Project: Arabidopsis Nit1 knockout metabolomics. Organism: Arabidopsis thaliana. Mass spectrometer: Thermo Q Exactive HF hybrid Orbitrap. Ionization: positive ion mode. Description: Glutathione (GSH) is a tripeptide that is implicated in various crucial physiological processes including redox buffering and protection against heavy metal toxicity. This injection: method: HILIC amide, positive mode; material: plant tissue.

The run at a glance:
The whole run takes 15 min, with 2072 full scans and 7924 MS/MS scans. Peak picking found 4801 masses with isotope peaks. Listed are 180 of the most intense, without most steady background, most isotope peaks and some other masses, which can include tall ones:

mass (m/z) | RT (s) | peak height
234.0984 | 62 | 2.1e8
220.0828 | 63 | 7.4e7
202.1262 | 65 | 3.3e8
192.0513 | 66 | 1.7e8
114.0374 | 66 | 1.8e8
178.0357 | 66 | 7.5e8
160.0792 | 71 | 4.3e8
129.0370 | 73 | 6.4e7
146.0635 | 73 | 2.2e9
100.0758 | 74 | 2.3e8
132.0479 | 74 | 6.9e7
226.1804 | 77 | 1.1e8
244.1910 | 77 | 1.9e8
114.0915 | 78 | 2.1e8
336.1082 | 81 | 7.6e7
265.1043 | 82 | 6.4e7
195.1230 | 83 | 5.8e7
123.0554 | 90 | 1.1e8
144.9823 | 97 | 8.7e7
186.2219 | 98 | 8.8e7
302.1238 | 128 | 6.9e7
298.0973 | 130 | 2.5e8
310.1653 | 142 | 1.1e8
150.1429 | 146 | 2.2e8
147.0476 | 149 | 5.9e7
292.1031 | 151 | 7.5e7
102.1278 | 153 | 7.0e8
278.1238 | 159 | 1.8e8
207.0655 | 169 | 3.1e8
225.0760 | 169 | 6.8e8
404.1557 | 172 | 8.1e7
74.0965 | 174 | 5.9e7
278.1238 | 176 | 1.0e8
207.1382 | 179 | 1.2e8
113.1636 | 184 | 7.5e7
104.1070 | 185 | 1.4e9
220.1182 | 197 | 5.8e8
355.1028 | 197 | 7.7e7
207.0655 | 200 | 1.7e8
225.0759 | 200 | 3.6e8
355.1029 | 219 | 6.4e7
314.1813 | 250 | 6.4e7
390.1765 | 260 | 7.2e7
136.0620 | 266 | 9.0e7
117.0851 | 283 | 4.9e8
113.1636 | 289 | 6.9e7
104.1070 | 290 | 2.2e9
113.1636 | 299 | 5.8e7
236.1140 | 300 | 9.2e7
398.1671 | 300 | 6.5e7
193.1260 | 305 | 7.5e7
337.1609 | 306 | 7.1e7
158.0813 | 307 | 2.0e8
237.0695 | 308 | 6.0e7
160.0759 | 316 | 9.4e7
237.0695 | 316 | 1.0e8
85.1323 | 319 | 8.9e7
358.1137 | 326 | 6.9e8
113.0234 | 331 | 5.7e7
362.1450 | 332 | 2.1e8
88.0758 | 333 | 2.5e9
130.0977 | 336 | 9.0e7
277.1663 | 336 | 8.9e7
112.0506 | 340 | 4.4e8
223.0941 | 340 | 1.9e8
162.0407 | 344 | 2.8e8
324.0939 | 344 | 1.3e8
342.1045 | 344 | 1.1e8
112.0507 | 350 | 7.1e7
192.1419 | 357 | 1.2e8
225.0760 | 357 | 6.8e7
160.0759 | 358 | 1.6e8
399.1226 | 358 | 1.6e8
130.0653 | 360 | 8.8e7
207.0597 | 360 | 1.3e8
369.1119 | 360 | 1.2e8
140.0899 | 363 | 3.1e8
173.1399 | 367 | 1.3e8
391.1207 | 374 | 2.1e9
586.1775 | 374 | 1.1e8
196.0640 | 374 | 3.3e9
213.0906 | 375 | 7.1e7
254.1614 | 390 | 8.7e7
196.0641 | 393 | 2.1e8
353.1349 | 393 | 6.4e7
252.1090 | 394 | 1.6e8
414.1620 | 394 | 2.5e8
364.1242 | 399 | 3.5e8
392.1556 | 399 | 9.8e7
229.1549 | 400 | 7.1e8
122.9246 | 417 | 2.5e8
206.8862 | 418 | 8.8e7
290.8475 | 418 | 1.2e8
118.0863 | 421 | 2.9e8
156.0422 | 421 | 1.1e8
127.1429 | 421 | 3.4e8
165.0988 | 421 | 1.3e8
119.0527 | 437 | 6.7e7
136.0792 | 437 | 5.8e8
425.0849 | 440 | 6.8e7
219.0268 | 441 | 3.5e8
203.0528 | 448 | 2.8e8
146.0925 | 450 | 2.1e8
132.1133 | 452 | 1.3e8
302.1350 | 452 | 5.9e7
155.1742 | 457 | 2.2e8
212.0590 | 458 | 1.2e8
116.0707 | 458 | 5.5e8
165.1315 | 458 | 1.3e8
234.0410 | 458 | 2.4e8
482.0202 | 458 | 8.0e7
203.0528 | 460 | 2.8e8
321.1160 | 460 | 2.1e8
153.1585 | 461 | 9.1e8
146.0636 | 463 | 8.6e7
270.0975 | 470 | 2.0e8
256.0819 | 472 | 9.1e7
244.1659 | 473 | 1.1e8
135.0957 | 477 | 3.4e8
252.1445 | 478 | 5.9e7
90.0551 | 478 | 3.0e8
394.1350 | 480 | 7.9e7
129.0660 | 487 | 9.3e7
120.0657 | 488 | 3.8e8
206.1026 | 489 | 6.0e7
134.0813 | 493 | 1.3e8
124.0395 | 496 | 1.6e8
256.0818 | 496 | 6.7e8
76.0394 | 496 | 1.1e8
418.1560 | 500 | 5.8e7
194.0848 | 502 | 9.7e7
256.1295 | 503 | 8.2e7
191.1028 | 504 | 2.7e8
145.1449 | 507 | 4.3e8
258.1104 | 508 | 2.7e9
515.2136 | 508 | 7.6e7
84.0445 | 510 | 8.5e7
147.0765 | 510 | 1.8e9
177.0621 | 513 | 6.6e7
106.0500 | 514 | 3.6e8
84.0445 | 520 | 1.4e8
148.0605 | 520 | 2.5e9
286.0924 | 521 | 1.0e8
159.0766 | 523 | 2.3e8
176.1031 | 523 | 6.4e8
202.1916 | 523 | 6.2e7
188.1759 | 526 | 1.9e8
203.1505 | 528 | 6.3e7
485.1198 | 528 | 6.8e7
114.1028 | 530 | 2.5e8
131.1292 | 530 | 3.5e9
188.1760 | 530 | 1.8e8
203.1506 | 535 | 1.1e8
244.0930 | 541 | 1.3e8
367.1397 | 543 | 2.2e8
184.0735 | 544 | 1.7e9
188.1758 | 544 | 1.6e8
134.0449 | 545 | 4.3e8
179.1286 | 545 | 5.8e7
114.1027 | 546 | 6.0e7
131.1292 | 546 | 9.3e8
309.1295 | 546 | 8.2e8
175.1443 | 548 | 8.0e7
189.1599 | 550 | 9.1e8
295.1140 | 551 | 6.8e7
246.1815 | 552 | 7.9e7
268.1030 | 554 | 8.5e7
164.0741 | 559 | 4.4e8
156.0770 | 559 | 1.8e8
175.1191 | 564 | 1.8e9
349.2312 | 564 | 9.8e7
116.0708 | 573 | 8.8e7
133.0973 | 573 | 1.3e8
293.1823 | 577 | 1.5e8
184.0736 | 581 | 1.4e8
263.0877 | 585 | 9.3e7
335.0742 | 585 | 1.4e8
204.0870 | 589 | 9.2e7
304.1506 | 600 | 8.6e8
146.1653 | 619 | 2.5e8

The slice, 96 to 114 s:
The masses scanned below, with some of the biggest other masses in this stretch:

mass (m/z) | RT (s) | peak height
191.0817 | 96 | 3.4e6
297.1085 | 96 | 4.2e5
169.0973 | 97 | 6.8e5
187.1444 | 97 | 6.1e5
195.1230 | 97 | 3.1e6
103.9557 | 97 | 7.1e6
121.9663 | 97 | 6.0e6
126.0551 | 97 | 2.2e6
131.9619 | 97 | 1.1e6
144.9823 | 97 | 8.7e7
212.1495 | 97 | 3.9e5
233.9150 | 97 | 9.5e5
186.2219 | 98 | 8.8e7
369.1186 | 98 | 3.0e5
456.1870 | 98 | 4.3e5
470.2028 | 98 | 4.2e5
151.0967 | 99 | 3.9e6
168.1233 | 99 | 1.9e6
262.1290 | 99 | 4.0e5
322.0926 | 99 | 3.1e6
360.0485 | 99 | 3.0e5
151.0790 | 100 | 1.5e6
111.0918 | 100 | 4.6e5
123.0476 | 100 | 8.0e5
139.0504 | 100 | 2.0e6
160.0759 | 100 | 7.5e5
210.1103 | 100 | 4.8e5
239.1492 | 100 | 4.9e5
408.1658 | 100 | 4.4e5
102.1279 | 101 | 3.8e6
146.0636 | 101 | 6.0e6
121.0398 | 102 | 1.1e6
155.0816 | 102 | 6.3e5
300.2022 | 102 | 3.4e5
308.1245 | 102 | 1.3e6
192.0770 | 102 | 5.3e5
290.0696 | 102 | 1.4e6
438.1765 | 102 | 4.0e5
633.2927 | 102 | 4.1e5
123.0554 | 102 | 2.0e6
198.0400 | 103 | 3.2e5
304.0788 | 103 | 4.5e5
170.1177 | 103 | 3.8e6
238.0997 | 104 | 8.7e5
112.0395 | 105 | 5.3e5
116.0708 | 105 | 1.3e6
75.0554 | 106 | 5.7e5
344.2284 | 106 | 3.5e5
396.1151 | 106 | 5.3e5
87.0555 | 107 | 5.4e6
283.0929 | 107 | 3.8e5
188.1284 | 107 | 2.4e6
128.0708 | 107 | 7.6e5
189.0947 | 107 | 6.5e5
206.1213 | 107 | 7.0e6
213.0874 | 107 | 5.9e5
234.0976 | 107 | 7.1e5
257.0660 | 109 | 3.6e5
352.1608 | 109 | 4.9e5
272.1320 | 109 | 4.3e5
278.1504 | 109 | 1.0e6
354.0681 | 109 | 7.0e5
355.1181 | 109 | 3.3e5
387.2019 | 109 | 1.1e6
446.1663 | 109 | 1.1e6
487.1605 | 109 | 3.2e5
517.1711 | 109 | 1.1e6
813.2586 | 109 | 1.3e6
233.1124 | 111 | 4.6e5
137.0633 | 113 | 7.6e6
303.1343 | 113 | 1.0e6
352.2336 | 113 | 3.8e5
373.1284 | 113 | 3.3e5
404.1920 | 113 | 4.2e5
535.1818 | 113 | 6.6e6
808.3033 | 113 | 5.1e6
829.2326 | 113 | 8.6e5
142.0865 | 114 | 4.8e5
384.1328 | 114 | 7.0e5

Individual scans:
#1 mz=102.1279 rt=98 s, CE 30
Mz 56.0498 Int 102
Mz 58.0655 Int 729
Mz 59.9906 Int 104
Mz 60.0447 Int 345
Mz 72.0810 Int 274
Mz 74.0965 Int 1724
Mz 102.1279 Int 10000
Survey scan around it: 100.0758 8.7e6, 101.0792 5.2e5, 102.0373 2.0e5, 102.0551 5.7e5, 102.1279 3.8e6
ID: Ion C6H16N+, likely [M+H]+ of C6H15N; structure open. Class: Organonitrogen compounds.
Annotated peaks:
  102.1279 = C6H16N+ precursor
  74.0965 = C4H12N+ (C2H4 lost)
  72.0810 = C4H10N+ (C2H6 lost)
  58.0655 = C3H8N+ (C3H8 lost)
Possible structures for C6H15N [M+H]+ (probability):
  Triethylamine, CCN(CC)CC 0.45
  none of these 0.55

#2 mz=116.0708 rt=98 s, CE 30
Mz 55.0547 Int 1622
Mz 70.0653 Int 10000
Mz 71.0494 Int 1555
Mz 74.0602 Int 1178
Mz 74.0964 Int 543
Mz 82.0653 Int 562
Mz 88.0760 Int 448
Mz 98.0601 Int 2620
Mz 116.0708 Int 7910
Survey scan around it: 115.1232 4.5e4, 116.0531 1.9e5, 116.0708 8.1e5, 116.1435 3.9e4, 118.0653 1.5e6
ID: Ion C5H10NO2+, likely [M+H]+ of C5H9NO2; structure open.
Annotated peaks:
  116.0708 = C5H10NO2+ precursor
  98.0601 = C5H8NO+ (H2O lost)
  88.0760 = C4H10NO+ (CO lost)
  74.0602 = C3H8NO+ (C2H2O lost)
  71.0494 = C4H7O+ (CH3NO lost)
  70.0653 = C4H8N+ (CH2O2 lost)
  55.0547 = C4H7+ (CH3NO2 lost)
Possible structures for C5H9NO2 [M+H]+ (probability):
  3-hydroxypiperidin-2-one, O=C1NCCCC1O 0.10
  1-hydroxy-3-methylpyrrolidin-2-one, CC1CCN(O)C1=O 0.03
  none of these 0.87

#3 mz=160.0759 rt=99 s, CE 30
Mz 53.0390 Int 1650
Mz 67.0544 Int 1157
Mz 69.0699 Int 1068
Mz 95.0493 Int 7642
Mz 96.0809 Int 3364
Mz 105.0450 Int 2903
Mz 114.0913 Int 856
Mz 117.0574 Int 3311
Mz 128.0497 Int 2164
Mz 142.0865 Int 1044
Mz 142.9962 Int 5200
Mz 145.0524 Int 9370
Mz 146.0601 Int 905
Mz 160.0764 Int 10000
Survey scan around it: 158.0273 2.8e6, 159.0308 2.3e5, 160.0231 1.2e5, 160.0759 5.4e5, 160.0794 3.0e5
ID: The ion is C10H10NO+.
Annotated peaks:
  160.0764 = C10H10NO+ precursor
  146.0601 = C9H8NO+ (CH2 lost)
  145.0524 = C9H7NO+•
  128.0497 = C9H6N+ (CH4O lost)
  117.0574 = C8H7N+•
  95.0493 = C6H7O+ (C4H3N lost)
  67.0544 = C5H7+ (C5H3NO lost)
  53.0390 = C4H5+

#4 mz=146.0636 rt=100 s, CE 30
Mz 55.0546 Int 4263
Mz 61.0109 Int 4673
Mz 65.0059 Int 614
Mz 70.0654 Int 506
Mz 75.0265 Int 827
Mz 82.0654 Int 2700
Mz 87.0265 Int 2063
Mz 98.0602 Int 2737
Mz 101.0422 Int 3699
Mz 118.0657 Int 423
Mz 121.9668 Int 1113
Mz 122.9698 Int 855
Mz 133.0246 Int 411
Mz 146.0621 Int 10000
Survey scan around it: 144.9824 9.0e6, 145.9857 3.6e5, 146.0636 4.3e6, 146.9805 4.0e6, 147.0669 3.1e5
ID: The ion is C6H12NOS+. Class: Sulfoxides.
Annotated peaks:
  146.0621 = C6H12NOS+ precursor
  101.0422 = C5H9S+ (CH3NO lost)
  98.0602 = C5H8NO+ (CH4S lost)
  87.0265 = C4H7S+ (C2H5NO lost)
  82.0654 = C5H8N+ (CH4OS lost)
  75.0265 = C3H7S+ (C3H5NO lost)
  70.0654 = C4H8N+ (C2H4OS lost)
  65.0059 = CH5OS+ (C5H7N lost)
  61.0109 = C2H5S+ (C4H7NO lost)
  55.0546 = C4H7+ (C2H5NOS lost)

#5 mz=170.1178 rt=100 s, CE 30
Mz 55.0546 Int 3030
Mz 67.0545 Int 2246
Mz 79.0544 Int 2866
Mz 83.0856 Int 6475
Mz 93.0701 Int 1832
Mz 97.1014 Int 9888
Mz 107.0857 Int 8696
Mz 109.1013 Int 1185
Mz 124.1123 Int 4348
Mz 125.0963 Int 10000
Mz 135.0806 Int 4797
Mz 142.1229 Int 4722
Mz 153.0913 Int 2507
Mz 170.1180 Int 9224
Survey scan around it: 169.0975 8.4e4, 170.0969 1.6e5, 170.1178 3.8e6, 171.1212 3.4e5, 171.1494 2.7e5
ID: The ion is C9H16NO2+.
Annotated peaks:
  170.1180 = C9H16NO2+ precursor
  153.0913 = C9H13O2+ (NH3 lost)
  142.1229 = C8H16NO+ (CO lost)
  135.0806 = C9H11O+ (H2O + NH3 lost)
  125.0963 = C8H13O+ (CH3NO lost)
  124.1123 = C8H14N+ (CH2O2 lost)
  109.1013 = C8H13+ (CH3NO2 lost)
  107.0857 = C8H11+ (CH5NO2 lost)
  97.1014 = C7H13+ (C2H3NO2 lost)
  93.0701 = C7H9+ (C2H7NO2 lost)
  83.0856 = C6H11+ (C3H5NO2 lost)
  79.0544 = C6H7+ (C3H9NO2 lost)
  67.0545 = C5H7+
  55.0546 = C4H7+

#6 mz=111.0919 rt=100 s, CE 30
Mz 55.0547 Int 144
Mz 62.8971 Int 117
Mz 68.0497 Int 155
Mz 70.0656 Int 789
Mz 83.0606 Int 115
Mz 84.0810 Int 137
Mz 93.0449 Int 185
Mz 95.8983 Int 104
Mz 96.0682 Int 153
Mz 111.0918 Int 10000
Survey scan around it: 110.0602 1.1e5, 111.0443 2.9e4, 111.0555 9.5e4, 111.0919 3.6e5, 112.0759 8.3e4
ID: The ion is C6H11N2+.
Annotated peaks:
  111.0918 = C6H11N2+ precursor
  84.0810 = C5H10N+ (HCN lost)
  83.0606 = C4H7N2+ (C2H4 lost)
  70.0656 = C4H8N+ (C2H3N lost)
  68.0497 = C4H6N+ (C2H5N lost)
  55.0547 = C4H7+ (C2H4N2 lost)

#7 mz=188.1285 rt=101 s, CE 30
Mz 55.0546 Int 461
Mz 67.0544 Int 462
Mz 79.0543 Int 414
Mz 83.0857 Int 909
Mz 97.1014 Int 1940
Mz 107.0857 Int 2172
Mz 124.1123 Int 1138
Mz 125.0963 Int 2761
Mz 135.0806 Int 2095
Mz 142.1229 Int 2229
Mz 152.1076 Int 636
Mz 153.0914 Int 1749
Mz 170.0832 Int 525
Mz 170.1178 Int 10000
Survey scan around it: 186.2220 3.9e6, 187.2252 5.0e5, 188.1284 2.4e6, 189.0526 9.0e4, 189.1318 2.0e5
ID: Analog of Azelaic acid (O=C(O)CCCCCCCC(=O)O); mass difference -0.9840, +HN -O. Ion C9H18NO3+, neutral C9H17NO3. Treat the relationship as a lead only.
Annotated peaks:
  170.1178 = C9H16NO2+ (H2O lost)
  153.0914 = C9H13O2+ (H2O + NH3 lost)
  152.1076 = C9H14NO+ (2 H2O lost)
  142.1229 = C8H16NO+ (CH2O2 lost)
  135.0806 = C9H11O+ (2 H2O + NH3 lost)
  125.0963 = C8H13O+ (CH5NO2 lost)
  124.1123 = C8H14N+ (CH2O2 + H2O lost)
  107.0857 = C8H11+
  97.1014 = C7H13+ (C2H5NO3 lost)
  83.0857 = C6H11+
  79.0543 = C6H7+
  67.0544 = C5H7+
  55.0546 = C4H7+

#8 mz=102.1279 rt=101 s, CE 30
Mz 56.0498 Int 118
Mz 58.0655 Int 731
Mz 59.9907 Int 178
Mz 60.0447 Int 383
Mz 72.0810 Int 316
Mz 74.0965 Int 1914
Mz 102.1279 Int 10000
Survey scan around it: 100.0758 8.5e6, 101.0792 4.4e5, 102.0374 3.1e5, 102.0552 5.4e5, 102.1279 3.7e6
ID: Ion C6H16N+, likely [M+H]+ of C6H15N; structure open. Class: Organonitrogen compounds.
Annotated peaks:
  102.1279 = C6H16N+ precursor
  74.0965 = C4H12N+ (C2H4 lost)
  72.0810 = C4H10N+ (C2H6 lost)
  58.0655 = C3H8N+ (C3H8 lost)
Possible structures for C6H15N [M+H]+ (probability):
  Triethylamine, CCN(CC)CC 0.45
  none of these 0.55

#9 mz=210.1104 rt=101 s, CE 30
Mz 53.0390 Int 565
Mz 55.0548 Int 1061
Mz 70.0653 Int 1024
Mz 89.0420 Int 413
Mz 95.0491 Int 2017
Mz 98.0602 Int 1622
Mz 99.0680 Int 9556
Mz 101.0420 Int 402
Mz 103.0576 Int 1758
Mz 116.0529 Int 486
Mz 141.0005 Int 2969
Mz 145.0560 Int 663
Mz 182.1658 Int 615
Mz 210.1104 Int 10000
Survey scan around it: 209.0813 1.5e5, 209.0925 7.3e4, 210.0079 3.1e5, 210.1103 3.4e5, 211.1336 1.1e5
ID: The ion is C9H17NNaO3+. Another ion of the same compound would help confirm this.
Annotated peaks:
  210.1104 = C9H17NNaO3+ precursor
  98.0602 = C5H8NO+
  95.0491 = C6H7O+
  70.0653 = C4H8N+
  55.0548 = C4H7+
  53.0390 = C4H5+

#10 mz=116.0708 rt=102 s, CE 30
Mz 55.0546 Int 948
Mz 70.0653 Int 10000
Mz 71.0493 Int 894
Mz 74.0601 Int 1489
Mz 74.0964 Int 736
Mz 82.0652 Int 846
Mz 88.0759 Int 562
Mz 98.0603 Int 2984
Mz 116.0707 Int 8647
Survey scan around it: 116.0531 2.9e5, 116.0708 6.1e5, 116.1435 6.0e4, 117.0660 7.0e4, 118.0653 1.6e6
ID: Ion C5H10NO2+, likely [M+H]+ of C5H9NO2; structure open.
Annotated peaks:
  116.0707 = C5H10NO2+ precursor
  98.0603 = C5H8NO+ (H2O lost)
  88.0759 = C4H10NO+ (CO lost)
  74.0601 = C3H8NO+ (C2H2O lost)
  71.0493 = C4H7O+ (CH3NO lost)
  70.0653 = C4H8N+ (CH2O2 lost)
  55.0546 = C4H7+ (CH3NO2 lost)

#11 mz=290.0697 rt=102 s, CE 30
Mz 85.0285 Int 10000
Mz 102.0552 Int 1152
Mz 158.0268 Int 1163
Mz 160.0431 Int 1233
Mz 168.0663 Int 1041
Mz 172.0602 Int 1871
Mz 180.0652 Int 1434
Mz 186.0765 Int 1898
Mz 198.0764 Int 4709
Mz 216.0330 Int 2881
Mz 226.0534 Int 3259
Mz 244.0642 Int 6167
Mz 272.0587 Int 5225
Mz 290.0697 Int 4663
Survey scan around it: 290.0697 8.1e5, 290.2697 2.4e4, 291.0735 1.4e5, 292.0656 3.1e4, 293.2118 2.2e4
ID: Ion C11H16NO6S+, likely [M+H]+ of C11H15NO6S; structure open. Class: Carboxylic acids and derivatives.
Annotated peaks:
  290.0697 = C11H16NO6S+ precursor
  272.0587 = C11H14NO5S+ (H2O lost)
  244.0642 = C10H14NO4S+ (CH2O2 lost)
  226.0534 = C10H12NO3S+ (CH2O2 + H2O lost)
  216.0330 = C8H10NO4S+ (C3H6O2 lost)
  198.0764 = C9H12NO4+ (C2H4O2S lost)
  186.0765 = C8H12NO4+
  180.0652 = C9H10NO3+
  172.0602 = C7H10NO4+
  168.0663 = C8H10NO3+
  160.0431 = C6H10NO2S+
  158.0268 = C6H8NO2S+
  102.0552 = C4H8NO2+
  85.0285 = C4H5O2+

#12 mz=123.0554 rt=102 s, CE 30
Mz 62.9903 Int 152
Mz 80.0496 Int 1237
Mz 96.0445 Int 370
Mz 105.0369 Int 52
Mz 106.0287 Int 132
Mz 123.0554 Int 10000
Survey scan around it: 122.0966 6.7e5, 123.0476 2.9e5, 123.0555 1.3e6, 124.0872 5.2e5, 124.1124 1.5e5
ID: C6H6N2O, seen as [M+H]+; assigned to Nicotinamide, NC(=O)c1cccnc1. Class: Pyridines and derivatives.
Annotated peaks:
  123.0554 = C6H7N2O+ precursor
  106.0287 = C6H4NO+ (NH3 lost)
  96.0445 = C5H6NO+ (HCN lost)
  80.0496 = C5H6N+ (HNCO lost)
Possible structures for C6H6N2O [M+H]+ (probability):
  Nicotinamide, NC(=O)c1cccnc1 0.91
  none of these 0.09

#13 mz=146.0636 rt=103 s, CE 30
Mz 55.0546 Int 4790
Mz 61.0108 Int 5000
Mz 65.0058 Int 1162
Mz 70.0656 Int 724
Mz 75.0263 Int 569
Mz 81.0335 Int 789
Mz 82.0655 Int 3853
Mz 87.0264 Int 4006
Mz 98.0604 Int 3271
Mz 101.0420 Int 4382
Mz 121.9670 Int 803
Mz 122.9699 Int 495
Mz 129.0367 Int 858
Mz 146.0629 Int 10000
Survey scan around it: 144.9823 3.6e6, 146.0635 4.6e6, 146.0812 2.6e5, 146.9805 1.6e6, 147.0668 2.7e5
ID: The ion is C6H12NOS+. Class: Sulfoxides.
Annotated peaks:
  146.0629 = C6H12NOS+ precursor
  129.0367 = C6H9OS+ (NH3 lost)
  101.0420 = C5H9S+ (CH3NO lost)
  98.0604 = C5H8NO+ (CH4S lost)
  87.0264 = C4H7S+ (C2H5NO lost)
  82.0655 = C5H8N+ (CH4OS lost)
  81.0335 = C5H5O+
  75.0263 = C3H7S+ (C3H5NO lost)
  70.0656 = C4H8N+ (C2H4OS lost)
  65.0058 = CH5OS+ (C5H7N lost)
  61.0108 = C2H5S+ (C4H7NO lost)
  55.0546 = C4H7+ (C2H5NOS lost)

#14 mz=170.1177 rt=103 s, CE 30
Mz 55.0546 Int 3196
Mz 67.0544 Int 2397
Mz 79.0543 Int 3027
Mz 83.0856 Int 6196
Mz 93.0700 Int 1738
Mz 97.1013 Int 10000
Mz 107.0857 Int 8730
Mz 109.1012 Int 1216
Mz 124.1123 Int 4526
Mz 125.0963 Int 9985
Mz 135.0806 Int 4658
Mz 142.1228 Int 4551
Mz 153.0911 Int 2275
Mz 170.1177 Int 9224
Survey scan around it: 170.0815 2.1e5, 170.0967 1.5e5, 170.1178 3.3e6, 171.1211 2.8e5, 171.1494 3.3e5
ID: The ion is C9H16NO2+.
Annotated peaks:
  170.1177 = C9H16NO2+ precursor
  153.0911 = C9H13O2+ (NH3 lost)
  142.1228 = C8H16NO+ (CO lost)
  135.0806 = C9H11O+ (H2O + NH3 lost)
  125.0963 = C8H13O+ (CH3NO lost)
  124.1123 = C8H14N+ (CH2O2 lost)
  109.1012 = C8H13+ (CH3NO2 lost)
  107.0857 = C8H11+ (CH5NO2 lost)
  97.1013 = C7H13+ (C2H3NO2 lost)
  93.0700 = C7H9+ (C2H7NO2 lost)
  83.0856 = C6H11+ (C3H5NO2 lost)
  79.0543 = C6H7+ (C3H9NO2 lost)
  67.0544 = C5H7+
  55.0546 = C4H7+

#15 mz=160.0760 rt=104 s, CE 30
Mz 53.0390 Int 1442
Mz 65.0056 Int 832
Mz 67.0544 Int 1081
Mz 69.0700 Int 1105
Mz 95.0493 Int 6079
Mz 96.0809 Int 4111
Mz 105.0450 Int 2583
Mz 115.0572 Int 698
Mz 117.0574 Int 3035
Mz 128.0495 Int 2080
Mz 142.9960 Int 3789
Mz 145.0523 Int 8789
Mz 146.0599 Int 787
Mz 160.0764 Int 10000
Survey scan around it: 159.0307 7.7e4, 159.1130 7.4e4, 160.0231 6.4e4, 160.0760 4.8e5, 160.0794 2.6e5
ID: The ion is C10H10NO+.
Annotated peaks:
  160.0764 = C10H10NO+ precursor
  146.0599 = C9H8NO+ (CH2 lost)
  145.0523 = C9H7NO+•
  128.0495 = C9H6N+ (CH4O lost)
  117.0574 = C8H7N+•
  95.0493 = C6H7O+ (C4H3N lost)
  67.0544 = C5H7+ (C5H3NO lost)
  53.0390 = C4H5+

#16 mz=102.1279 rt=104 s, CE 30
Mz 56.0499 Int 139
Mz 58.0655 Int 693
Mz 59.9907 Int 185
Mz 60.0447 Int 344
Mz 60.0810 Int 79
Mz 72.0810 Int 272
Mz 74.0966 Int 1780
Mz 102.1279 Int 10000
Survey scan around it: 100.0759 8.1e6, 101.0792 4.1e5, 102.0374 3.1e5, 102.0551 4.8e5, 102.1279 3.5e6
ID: Ion C6H16N+, likely [M+H]+ of C6H15N; structure open. Class: Organonitrogen compounds.
Annotated peaks:
  102.1279 = C6H16N+ precursor
  74.0966 = C4H12N+ (C2H4 lost)
  72.0810 = C4H10N+ (C2H6 lost)
  60.0810 = C3H10N+ (C3H6 lost)
  58.0655 = C3H8N+ (C3H8 lost)
Possible structures for C6H15N [M+H]+ (probability):
  Triethylamine, CCN(CC)CC 0.45
  none of these 0.55

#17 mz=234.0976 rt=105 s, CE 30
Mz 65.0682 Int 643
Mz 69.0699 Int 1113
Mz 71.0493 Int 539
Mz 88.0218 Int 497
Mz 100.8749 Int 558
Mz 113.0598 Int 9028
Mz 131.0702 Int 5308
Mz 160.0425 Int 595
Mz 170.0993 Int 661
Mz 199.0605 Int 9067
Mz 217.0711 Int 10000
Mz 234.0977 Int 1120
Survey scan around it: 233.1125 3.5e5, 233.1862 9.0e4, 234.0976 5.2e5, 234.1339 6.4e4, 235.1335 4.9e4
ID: Ion C9H16NO6+, likely [M+NH4]+ of C9H12O6; structure open.
Annotated peaks:
  234.0977 = C9H16NO6+ precursor
  217.0711 = C9H13O6+ (NH3 lost)
  199.0605 = C9H11O5+ (H2O + NH3 lost)
  131.0702 = C6H11O3+
  113.0598 = C6H9O2+
  71.0493 = C4H7O+
  69.0699 = C5H9+

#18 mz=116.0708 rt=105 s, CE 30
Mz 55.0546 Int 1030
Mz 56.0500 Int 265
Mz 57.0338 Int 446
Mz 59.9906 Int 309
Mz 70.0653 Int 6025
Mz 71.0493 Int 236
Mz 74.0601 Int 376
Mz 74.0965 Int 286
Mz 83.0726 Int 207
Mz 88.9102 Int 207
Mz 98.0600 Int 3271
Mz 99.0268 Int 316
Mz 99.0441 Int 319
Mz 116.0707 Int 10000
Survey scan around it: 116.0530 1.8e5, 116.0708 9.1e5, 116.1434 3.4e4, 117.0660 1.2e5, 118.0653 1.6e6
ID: Ion C5H10NO2+, likely [M+H]+ of C5H9NO2; structure open.
Annotated peaks:
  116.0707 = C5H10NO2+ precursor
  99.0441 = C5H7O2+ (NH3 lost)
  98.0600 = C5H8NO+ (H2O lost)
  74.0601 = C3H8NO+ (C2H2O lost)
  70.0653 = C4H8N+ (CH2O2 lost)
  57.0338 = C3H5O+ (C2H5NO lost)
  56.0500 = C3H6N+ (C2H4O2 lost)
  55.0546 = C4H7+ (CH3NO2 lost)
Possible structures for C5H9NO2 [M+H]+ (probability):
  Proline, O=C(O)C1CCCN1 0.34
  4-aminopent-4-enoic acid, C=C(N)CCC(=O)O 0.06
  3-hydroxypiperidin-2-one, O=C1NCCCC1O 0.04
  none of these 0.56

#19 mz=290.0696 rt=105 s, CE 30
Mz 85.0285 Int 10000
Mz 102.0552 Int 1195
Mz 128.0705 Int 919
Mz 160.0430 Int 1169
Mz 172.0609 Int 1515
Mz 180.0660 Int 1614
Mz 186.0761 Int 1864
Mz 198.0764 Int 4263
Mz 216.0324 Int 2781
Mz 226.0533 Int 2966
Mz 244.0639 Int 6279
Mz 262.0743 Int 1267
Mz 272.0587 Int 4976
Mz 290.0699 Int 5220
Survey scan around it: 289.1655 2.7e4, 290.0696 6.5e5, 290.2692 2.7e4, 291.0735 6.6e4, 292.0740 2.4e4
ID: The ion is C11H16NO6S+. Class: Carboxylic acids and derivatives.
Annotated peaks:
  290.0699 = C11H16NO6S+ precursor
  272.0587 = C11H14NO5S+ (H2O lost)
  262.0743 = C10H16NO5S+ (CO lost)
  244.0639 = C10H14NO4S+ (CH2O2 lost)
  226.0533 = C10H12NO3S+ (CH2O2 + H2O lost)
  216.0324 = C8H10NO4S+ (C3H6O2 lost)
  198.0764 = C9H12NO4+ (C2H4O2S lost)
  186.0761 = C8H12NO4+
  180.0660 = C9H10NO3+
  172.0609 = C7H10NO4+
  160.0430 = C6H10NO2S+
  128.0705 = C6H10NO2+
  102.0552 = C4H8NO2+
  85.0285 = C4H5O2+

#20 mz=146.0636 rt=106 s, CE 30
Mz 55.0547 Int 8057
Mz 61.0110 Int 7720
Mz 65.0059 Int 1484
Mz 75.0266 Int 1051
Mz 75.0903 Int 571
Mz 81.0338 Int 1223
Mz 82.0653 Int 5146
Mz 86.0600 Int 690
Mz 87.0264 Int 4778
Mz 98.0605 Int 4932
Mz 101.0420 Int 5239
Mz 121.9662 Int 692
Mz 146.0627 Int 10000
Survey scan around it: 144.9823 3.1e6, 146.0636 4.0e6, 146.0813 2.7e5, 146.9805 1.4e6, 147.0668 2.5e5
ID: The ion is C6H12NOS+. Class: Sulfoxides.
Annotated peaks:
  146.0627 = C6H12NOS+ precursor
  101.0420 = C5H9S+ (CH3NO lost)
  98.0605 = C5H8NO+ (CH4S lost)
  87.0264 = C4H7S+ (C2H5NO lost)
  86.0600 = C4H8NO+ (C2H4S lost)
  82.0653 = C5H8N+ (CH4OS lost)
  81.0338 = C5H5O+
  75.0266 = C3H7S+ (C3H5NO lost)
  65.0059 = CH5OS+ (C5H7N lost)
  61.0110 = C2H5S+ (C4H7NO lost)
  55.0547 = C4H7+ (C2H5NOS lost)

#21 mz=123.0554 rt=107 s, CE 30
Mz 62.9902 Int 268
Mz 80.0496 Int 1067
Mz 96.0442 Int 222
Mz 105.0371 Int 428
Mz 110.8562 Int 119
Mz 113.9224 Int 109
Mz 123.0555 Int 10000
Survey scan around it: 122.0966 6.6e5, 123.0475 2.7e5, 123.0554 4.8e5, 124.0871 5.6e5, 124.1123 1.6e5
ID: C6H6N2O, seen as [M+H]+; assigned to Nicotinamide, NC(=O)c1cccnc1. Class: Pyridines and derivatives.
Annotated peaks:
  123.0555 = C6H7N2O+ precursor
  96.0442 = C5H6NO+ (HCN lost)
  80.0496 = C5H6N+ (HNCO lost)
Possible structures for C6H6N2O [M+H]+ (probability):
  Nicotinamide, NC(=O)c1cccnc1 0.92
  none of these 0.08

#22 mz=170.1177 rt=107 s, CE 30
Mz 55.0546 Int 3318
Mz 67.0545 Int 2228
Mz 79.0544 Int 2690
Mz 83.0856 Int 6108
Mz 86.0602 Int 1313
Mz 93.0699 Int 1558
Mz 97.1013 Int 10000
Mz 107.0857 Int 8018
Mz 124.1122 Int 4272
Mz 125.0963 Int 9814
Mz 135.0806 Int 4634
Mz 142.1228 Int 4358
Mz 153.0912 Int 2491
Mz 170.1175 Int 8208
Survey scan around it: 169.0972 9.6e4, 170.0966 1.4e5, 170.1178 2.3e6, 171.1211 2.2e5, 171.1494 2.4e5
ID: The ion is C9H16NO2+.
Annotated peaks:
  170.1175 = C9H16NO2+ precursor
  153.0912 = C9H13O2+ (NH3 lost)
  142.1228 = C8H16NO+ (CO lost)
  135.0806 = C9H11O+ (H2O + NH3 lost)
  125.0963 = C8H13O+ (CH3NO lost)
  124.1122 = C8H14N+ (CH2O2 lost)
  107.0857 = C8H11+ (CH5NO2 lost)
  97.1013 = C7H13+ (C2H3NO2 lost)
  93.0699 = C7H9+ (C2H7NO2 lost)
  86.0602 = C4H8NO+ (C5H8O lost)
  83.0856 = C6H11+ (C3H5NO2 lost)
  79.0544 = C6H7+ (C3H9NO2 lost)
  67.0545 = C5H7+
  55.0546 = C4H7+

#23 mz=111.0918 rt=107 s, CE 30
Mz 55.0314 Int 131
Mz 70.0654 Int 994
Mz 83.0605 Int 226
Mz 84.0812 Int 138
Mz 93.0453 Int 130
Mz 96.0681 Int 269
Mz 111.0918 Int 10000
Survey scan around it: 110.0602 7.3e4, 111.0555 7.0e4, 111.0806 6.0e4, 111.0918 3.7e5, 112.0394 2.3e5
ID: The ion is C6H11N2+.
Annotated peaks:
  111.0918 = C6H11N2+ precursor
  84.0812 = C5H10N+ (HCN lost)
  83.0605 = C4H7N2+ (C2H4 lost)
  70.0654 = C4H8N+ (C2H3N lost)

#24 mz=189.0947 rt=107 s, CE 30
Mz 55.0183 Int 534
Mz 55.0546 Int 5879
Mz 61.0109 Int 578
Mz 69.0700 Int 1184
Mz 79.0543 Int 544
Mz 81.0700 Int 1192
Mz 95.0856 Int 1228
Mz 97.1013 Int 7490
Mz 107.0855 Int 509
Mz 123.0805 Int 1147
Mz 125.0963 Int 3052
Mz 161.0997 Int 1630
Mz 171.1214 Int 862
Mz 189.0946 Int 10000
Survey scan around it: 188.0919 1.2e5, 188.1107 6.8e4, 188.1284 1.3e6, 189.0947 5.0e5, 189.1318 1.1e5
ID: The ion is C9H17O2S+.
Annotated peaks:
  189.0946 = C9H17O2S+ precursor
  161.0997 = C8H17OS+ (CO lost)
  125.0963 = C8H13O+ (CH4OS lost)
  123.0805 = C8H11O+
  107.0855 = C8H11+
  97.1013 = C7H13+ (C2H4O2S lost)
  95.0856 = C7H11+ (C2H6O2S lost)
  81.0700 = C6H9+
  79.0543 = C6H7+
  69.0700 = C5H9+
  61.0109 = C2H5S+
  55.0546 = C4H7+
  55.0183 = C3H3O+

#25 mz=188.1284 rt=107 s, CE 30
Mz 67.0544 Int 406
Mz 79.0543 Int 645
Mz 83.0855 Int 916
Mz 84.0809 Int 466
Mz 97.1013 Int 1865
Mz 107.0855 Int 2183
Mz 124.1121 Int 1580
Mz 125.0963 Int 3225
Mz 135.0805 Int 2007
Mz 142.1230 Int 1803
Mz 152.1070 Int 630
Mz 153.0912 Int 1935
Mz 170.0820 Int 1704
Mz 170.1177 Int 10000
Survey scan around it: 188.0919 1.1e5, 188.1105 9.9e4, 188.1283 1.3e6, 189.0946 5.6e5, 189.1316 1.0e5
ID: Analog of Azelaic acid (O=C(O)CCCCCCCC(=O)O); mass difference -0.9840, +HN -O. Formula C9H17NO3, [M+H]+. Treat the relationship as a lead only.
Annotated peaks:
  170.1177 = C9H16NO2+ (H2O lost)
  153.0912 = C9H13O2+ (H2O + NH3 lost)
  152.1070 = C9H14NO+ (2 H2O lost)
  142.1230 = C8H16NO+ (CH2O2 lost)
  135.0805 = C9H11O+ (2 H2O + NH3 lost)
  125.0963 = C8H13O+ (CH5NO2 lost)
  124.1121 = C8H14N+ (CH2O2 + H2O lost)
  107.0855 = C8H11+
  97.1013 = C7H13+ (C2H5NO3 lost)
  84.0809 = C5H10N+
  83.0855 = C6H11+
  79.0543 = C6H7+
  67.0544 = C5H7+

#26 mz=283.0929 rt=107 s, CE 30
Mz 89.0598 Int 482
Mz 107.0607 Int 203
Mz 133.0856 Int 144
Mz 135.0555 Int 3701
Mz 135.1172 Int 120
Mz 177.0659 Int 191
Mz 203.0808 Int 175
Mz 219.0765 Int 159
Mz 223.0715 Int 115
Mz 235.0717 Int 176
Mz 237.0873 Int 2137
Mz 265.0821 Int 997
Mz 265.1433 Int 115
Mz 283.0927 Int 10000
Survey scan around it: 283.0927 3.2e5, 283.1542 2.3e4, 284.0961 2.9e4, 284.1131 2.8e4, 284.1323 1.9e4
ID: Ion formula probably C12H15N2O6+.
Annotated peaks:
  283.0927 = C12H15N2O6+ precursor
  265.0821 = C12H13N2O5+ (H2O lost)
  237.0873 = C11H13N2O4+ (CH2O2 lost)
  235.0717 = C11H11N2O4+ (CH4O2 lost)
  219.0765 = C11H11N2O3+ (CH2O2 + H2O lost)
  177.0659 = C9H9N2O2+
  135.0555 = C7H7N2O+
  107.0607 = C6H7N2+
  89.0598 = C4H9O2+

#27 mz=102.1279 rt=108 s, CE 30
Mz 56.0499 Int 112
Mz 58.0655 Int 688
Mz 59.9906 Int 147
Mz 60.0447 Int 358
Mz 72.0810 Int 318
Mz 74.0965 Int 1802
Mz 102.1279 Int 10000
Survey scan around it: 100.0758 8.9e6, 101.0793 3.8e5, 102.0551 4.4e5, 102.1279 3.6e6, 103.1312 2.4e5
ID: Ion C6H16N+, likely [M+H]+ of C6H15N; structure open. Class: Organonitrogen compounds.
Annotated peaks:
  102.1279 = C6H16N+ precursor
  74.0965 = C4H12N+ (C2H4 lost)
  72.0810 = C4H10N+ (C2H6 lost)
  58.0655 = C3H8N+ (C3H8 lost)
Possible structures for C6H15N [M+H]+ (probability):
  Triethylamine, CCN(CC)CC 0.45
  none of these 0.55

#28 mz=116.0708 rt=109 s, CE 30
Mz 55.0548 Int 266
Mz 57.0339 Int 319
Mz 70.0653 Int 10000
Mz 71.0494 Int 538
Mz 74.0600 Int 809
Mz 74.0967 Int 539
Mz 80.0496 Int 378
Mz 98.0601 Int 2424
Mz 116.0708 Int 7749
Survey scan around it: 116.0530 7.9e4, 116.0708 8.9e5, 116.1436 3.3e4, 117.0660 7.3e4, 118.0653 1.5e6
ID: Ion C5H10NO2+, likely [M+H]+ of C5H9NO2; structure open.
Annotated peaks:
  116.0708 = C5H10NO2+ precursor
  98.0601 = C5H8NO+ (H2O lost)
  74.0600 = C3H8NO+ (C2H2O lost)
  71.0494 = C4H7O+ (CH3NO lost)
  70.0653 = C4H8N+ (CH2O2 lost)
Possible structures for C5H9NO2 [M+H]+ (probability):
  Proline, O=C(O)C1CCCN1 0.34
  4-aminopent-4-enoic acid, C=C(N)CCC(=O)O 0.06
  3-hydroxypiperidin-2-one, O=C1NCCCC1O 0.04
  none of these 0.56

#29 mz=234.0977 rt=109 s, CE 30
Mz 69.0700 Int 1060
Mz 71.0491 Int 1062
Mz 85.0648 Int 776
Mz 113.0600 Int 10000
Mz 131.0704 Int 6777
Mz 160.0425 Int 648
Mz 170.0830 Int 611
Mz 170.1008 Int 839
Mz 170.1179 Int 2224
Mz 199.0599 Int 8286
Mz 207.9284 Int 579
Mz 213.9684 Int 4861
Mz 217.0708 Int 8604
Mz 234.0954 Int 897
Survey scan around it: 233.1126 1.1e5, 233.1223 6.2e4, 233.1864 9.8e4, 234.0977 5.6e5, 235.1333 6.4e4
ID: Ion C9H16NO6+, likely [M+NH4]+ of C9H12O6; structure open.
Annotated peaks:
  234.0954 = C9H16NO6+ precursor
  217.0708 = C9H13O6+ (NH3 lost)
  199.0599 = C9H11O5+ (H2O + NH3 lost)
  131.0704 = C6H11O3+
  113.0600 = C6H9O2+
  85.0648 = C5H9O+
  71.0491 = C4H7O+
  69.0700 = C5H9+

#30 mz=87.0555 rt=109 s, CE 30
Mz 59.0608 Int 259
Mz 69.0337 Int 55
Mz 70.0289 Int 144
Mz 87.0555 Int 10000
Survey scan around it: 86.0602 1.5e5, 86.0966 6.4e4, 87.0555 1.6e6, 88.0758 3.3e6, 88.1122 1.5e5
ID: The ion is C3H7N2O+.
Annotated peaks:
  87.0555 = C3H7N2O+ precursor
  70.0289 = C3H4NO+ (NH3 lost)
  59.0608 = C2H7N2+ (CO lost)
Possible structures for C3H6N2O [M+H]+ (probability):
  2-aminoprop-2-enamide, C=C(N)C(N)=O 0.05
  2-Imidazolidinone, O=C1NCCN1 0.04
  3-(methylamino)aziridin-2-one, CNC1NC1=O 0.03
  none of these 0.88

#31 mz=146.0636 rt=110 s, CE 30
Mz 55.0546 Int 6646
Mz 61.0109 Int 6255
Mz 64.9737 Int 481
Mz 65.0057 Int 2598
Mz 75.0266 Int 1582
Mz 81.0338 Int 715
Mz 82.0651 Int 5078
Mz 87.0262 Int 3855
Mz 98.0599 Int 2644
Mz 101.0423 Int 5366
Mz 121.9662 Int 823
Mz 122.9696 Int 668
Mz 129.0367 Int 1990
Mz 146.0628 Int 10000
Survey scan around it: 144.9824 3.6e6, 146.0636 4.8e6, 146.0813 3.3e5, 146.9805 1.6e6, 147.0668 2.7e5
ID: The ion is C6H12NOS+. Class: Sulfoxides.
Annotated peaks:
  146.0628 = C6H12NOS+ precursor
  129.0367 = C6H9OS+ (NH3 lost)
  101.0423 = C5H9S+ (CH3NO lost)
  98.0599 = C5H8NO+ (CH4S lost)
  87.0262 = C4H7S+ (C2H5NO lost)
  82.0651 = C5H8N+ (CH4OS lost)
  81.0338 = C5H5O+
  75.0266 = C3H7S+ (C3H5NO lost)
  65.0057 = CH5OS+ (C5H7N lost)
  61.0109 = C2H5S+ (C4H7NO lost)
  55.0546 = C4H7+ (C2H5NOS lost)

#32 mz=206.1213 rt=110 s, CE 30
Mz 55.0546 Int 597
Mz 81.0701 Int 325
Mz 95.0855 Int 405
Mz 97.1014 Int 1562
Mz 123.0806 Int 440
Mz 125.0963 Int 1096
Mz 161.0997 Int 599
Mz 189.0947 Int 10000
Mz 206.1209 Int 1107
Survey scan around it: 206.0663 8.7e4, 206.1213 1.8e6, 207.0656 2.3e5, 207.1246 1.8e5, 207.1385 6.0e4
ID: The ion is C9H20NO2S+.
Annotated peaks:
  206.1209 = C9H20NO2S+ precursor
  189.0947 = C9H17O2S+ (NH3 lost)
  161.0997 = C8H17OS+ (CH3NO lost)
  125.0963 = C8H13O+
  123.0806 = C8H11O+
  97.1014 = C7H13+
  95.0855 = C7H11+
  55.0546 = C4H7+

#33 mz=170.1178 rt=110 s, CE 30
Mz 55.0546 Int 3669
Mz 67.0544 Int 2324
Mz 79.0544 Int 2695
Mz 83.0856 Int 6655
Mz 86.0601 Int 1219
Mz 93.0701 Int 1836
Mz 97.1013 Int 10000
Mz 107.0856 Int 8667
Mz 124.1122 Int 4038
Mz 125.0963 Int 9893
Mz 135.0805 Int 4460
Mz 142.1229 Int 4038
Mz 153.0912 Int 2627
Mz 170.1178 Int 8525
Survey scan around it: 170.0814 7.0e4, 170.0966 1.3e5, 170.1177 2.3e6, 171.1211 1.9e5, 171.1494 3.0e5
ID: The ion is C9H16NO2+.
Annotated peaks:
  170.1178 = C9H16NO2+ precursor
  153.0912 = C9H13O2+ (NH3 lost)
  142.1229 = C8H16NO+ (CO lost)
  135.0805 = C9H11O+ (H2O + NH3 lost)
  125.0963 = C8H13O+ (CH3NO lost)
  124.1122 = C8H14N+ (CH2O2 lost)
  107.0856 = C8H11+ (CH5NO2 lost)
  97.1013 = C7H13+ (C2H3NO2 lost)
  93.0701 = C7H9+ (C2H7NO2 lost)
  86.0601 = C4H8NO+ (C5H8O lost)
  83.0856 = C6H11+ (C3H5NO2 lost)
  79.0544 = C6H7+ (C3H9NO2 lost)
  67.0544 = C5H7+
  55.0546 = C4H7+

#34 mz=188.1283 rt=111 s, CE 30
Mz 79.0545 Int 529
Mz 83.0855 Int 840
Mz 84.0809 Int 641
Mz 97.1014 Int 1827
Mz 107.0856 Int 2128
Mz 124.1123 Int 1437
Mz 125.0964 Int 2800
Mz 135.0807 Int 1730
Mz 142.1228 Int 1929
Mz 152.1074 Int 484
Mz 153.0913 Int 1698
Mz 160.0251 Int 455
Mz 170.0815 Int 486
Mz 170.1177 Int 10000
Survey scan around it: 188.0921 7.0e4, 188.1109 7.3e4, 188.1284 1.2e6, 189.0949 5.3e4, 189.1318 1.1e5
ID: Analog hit: Azelaic acid | O=C(O)CCCCCCCC(=O)O | [M+H]+ | delta -0.9840 | +HN -O. Likely C9H17NO3, observed as [M+H]+. Treat the relationship as a lead only.
Annotated peaks:
  170.1177 = C9H16NO2+ (H2O lost)
  153.0913 = C9H13O2+ (H2O + NH3 lost)
  152.1074 = C9H14NO+ (2 H2O lost)
  142.1228 = C8H16NO+ (CH2O2 lost)
  135.0807 = C9H11O+ (2 H2O + NH3 lost)
  125.0964 = C8H13O+ (CH5NO2 lost)
  124.1123 = C8H14N+ (CH2O2 + H2O lost)
  107.0856 = C8H11+
  97.1014 = C7H13+ (C2H5NO3 lost)
  84.0809 = C5H10N+
  83.0855 = C6H11+
  79.0545 = C6H7+

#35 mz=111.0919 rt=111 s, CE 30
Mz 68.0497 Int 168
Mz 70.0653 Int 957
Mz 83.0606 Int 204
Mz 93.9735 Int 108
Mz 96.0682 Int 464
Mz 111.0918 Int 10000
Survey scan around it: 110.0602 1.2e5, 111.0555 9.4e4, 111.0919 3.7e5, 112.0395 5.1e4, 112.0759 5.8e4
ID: The ion is C6H11N2+.
Annotated peaks:
  111.0918 = C6H11N2+ precursor
  83.0606 = C4H7N2+ (C2H4 lost)
  70.0653 = C4H8N+ (C2H3N lost)
  68.0497 = C4H6N+ (C2H5N lost)

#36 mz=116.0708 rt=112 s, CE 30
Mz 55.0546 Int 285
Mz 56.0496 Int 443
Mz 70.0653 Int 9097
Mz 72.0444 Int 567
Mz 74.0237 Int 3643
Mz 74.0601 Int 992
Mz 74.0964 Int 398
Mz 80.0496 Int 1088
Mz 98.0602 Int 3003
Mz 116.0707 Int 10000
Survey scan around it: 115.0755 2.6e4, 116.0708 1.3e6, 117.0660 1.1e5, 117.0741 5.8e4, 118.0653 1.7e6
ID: Ion C5H10NO2+, likely [M+H]+ of C5H9NO2; structure open.
Annotated peaks:
  116.0707 = C5H10NO2+ precursor
  98.0602 = C5H8NO+ (H2O lost)
  80.0496 = C5H6N+ (2 H2O lost)
  74.0601 = C3H8NO+ (C2H2O lost)
  74.0237 = C2H4NO2+ (C3H6 lost)
  72.0444 = C3H6NO+ (C2H4O lost)
  70.0653 = C4H8N+ (CH2O2 lost)
  56.0496 = C3H6N+ (C2H4O2 lost)

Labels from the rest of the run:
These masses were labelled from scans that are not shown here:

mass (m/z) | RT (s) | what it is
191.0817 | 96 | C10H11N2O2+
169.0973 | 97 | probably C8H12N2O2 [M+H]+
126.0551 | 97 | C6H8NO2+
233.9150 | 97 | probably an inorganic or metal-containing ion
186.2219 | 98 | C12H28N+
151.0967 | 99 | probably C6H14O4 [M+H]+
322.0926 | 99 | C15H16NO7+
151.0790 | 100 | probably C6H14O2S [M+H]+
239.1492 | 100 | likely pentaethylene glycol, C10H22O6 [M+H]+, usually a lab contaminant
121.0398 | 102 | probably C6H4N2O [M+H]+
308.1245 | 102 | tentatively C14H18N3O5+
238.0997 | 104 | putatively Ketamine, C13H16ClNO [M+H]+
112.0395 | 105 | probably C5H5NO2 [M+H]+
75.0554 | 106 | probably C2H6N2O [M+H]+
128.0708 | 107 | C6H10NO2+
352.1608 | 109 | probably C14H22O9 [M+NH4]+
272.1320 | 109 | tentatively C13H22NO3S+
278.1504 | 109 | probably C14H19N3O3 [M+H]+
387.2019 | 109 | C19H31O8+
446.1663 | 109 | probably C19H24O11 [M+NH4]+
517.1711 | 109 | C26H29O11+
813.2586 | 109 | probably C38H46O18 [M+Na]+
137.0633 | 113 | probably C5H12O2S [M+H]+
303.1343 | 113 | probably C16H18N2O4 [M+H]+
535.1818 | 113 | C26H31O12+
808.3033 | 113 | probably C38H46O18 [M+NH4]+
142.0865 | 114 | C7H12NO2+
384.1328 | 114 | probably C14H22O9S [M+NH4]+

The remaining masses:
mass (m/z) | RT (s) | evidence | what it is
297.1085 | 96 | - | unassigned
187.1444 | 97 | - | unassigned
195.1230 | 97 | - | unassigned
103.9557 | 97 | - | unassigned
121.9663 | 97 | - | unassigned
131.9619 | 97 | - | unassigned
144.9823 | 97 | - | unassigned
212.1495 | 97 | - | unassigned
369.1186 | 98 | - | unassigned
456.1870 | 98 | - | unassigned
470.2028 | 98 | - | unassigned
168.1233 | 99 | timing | probably [M+NH4]+ of the molecule that gives 151.0967 (C6H14O4)
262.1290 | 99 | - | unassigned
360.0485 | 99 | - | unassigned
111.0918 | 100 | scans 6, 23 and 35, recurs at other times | C6H11N2+ (perhaps background, or a peak's tail)
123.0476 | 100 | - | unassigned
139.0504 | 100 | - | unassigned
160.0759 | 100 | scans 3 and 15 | C10H10NO+
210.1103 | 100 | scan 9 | probably C9H17NNaO3+
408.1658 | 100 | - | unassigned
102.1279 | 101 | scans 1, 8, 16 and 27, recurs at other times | probably C6H15N [M+H]+ (perhaps background, or a peak's tail)
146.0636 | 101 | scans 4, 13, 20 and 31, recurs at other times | C6H12NOS+ (perhaps background, or a peak's tail)
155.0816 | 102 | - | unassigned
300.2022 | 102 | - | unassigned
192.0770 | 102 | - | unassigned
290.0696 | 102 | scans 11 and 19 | probably C11H15NO6S [M+H]+
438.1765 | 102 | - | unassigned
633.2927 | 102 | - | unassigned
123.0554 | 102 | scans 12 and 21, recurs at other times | Nicotinamide, C6H6N2O [M+H]+ (perhaps background, or a peak's tail)
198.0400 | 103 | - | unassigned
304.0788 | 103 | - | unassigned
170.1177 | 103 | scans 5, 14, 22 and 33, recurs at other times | C9H16NO2+ (perhaps background, or a peak's tail)
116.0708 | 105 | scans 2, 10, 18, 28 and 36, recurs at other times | probably C5H9NO2 [M+H]+ (perhaps background, or a peak's tail)
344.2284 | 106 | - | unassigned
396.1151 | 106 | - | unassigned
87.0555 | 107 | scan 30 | C3H7N2O+
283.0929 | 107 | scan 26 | tentatively C12H15N2O6+
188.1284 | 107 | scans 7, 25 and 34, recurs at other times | probably C9H17NO3 [M+H]+ (perhaps background, or a peak's tail)
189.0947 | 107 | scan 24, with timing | C9H17O2S+, probably an in-source fragment of the molecule that gives 206.1213 (C9H20NO2S+)
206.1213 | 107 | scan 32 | C9H20NO2S+
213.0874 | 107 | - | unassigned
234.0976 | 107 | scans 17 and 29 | probably C9H12O6 [M+NH4]+
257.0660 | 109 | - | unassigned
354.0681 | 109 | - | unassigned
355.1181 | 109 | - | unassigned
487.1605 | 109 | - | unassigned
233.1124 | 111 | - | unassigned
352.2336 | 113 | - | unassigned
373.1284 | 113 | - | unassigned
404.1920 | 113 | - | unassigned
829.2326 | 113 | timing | probably [M+K]+ of the molecule that gives 808.3033 (C38H46O18)

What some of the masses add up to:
- At 99 s, 2 masses probably come from one molecule, C6H14O4: 151.0967 [M+H]+ and 168.1233 [M+NH4]+.
- At 113 s, 2 masses probably come from one molecule, C38H46O18: 808.3033 [M+NH4]+ and 829.2326 [M+K]+.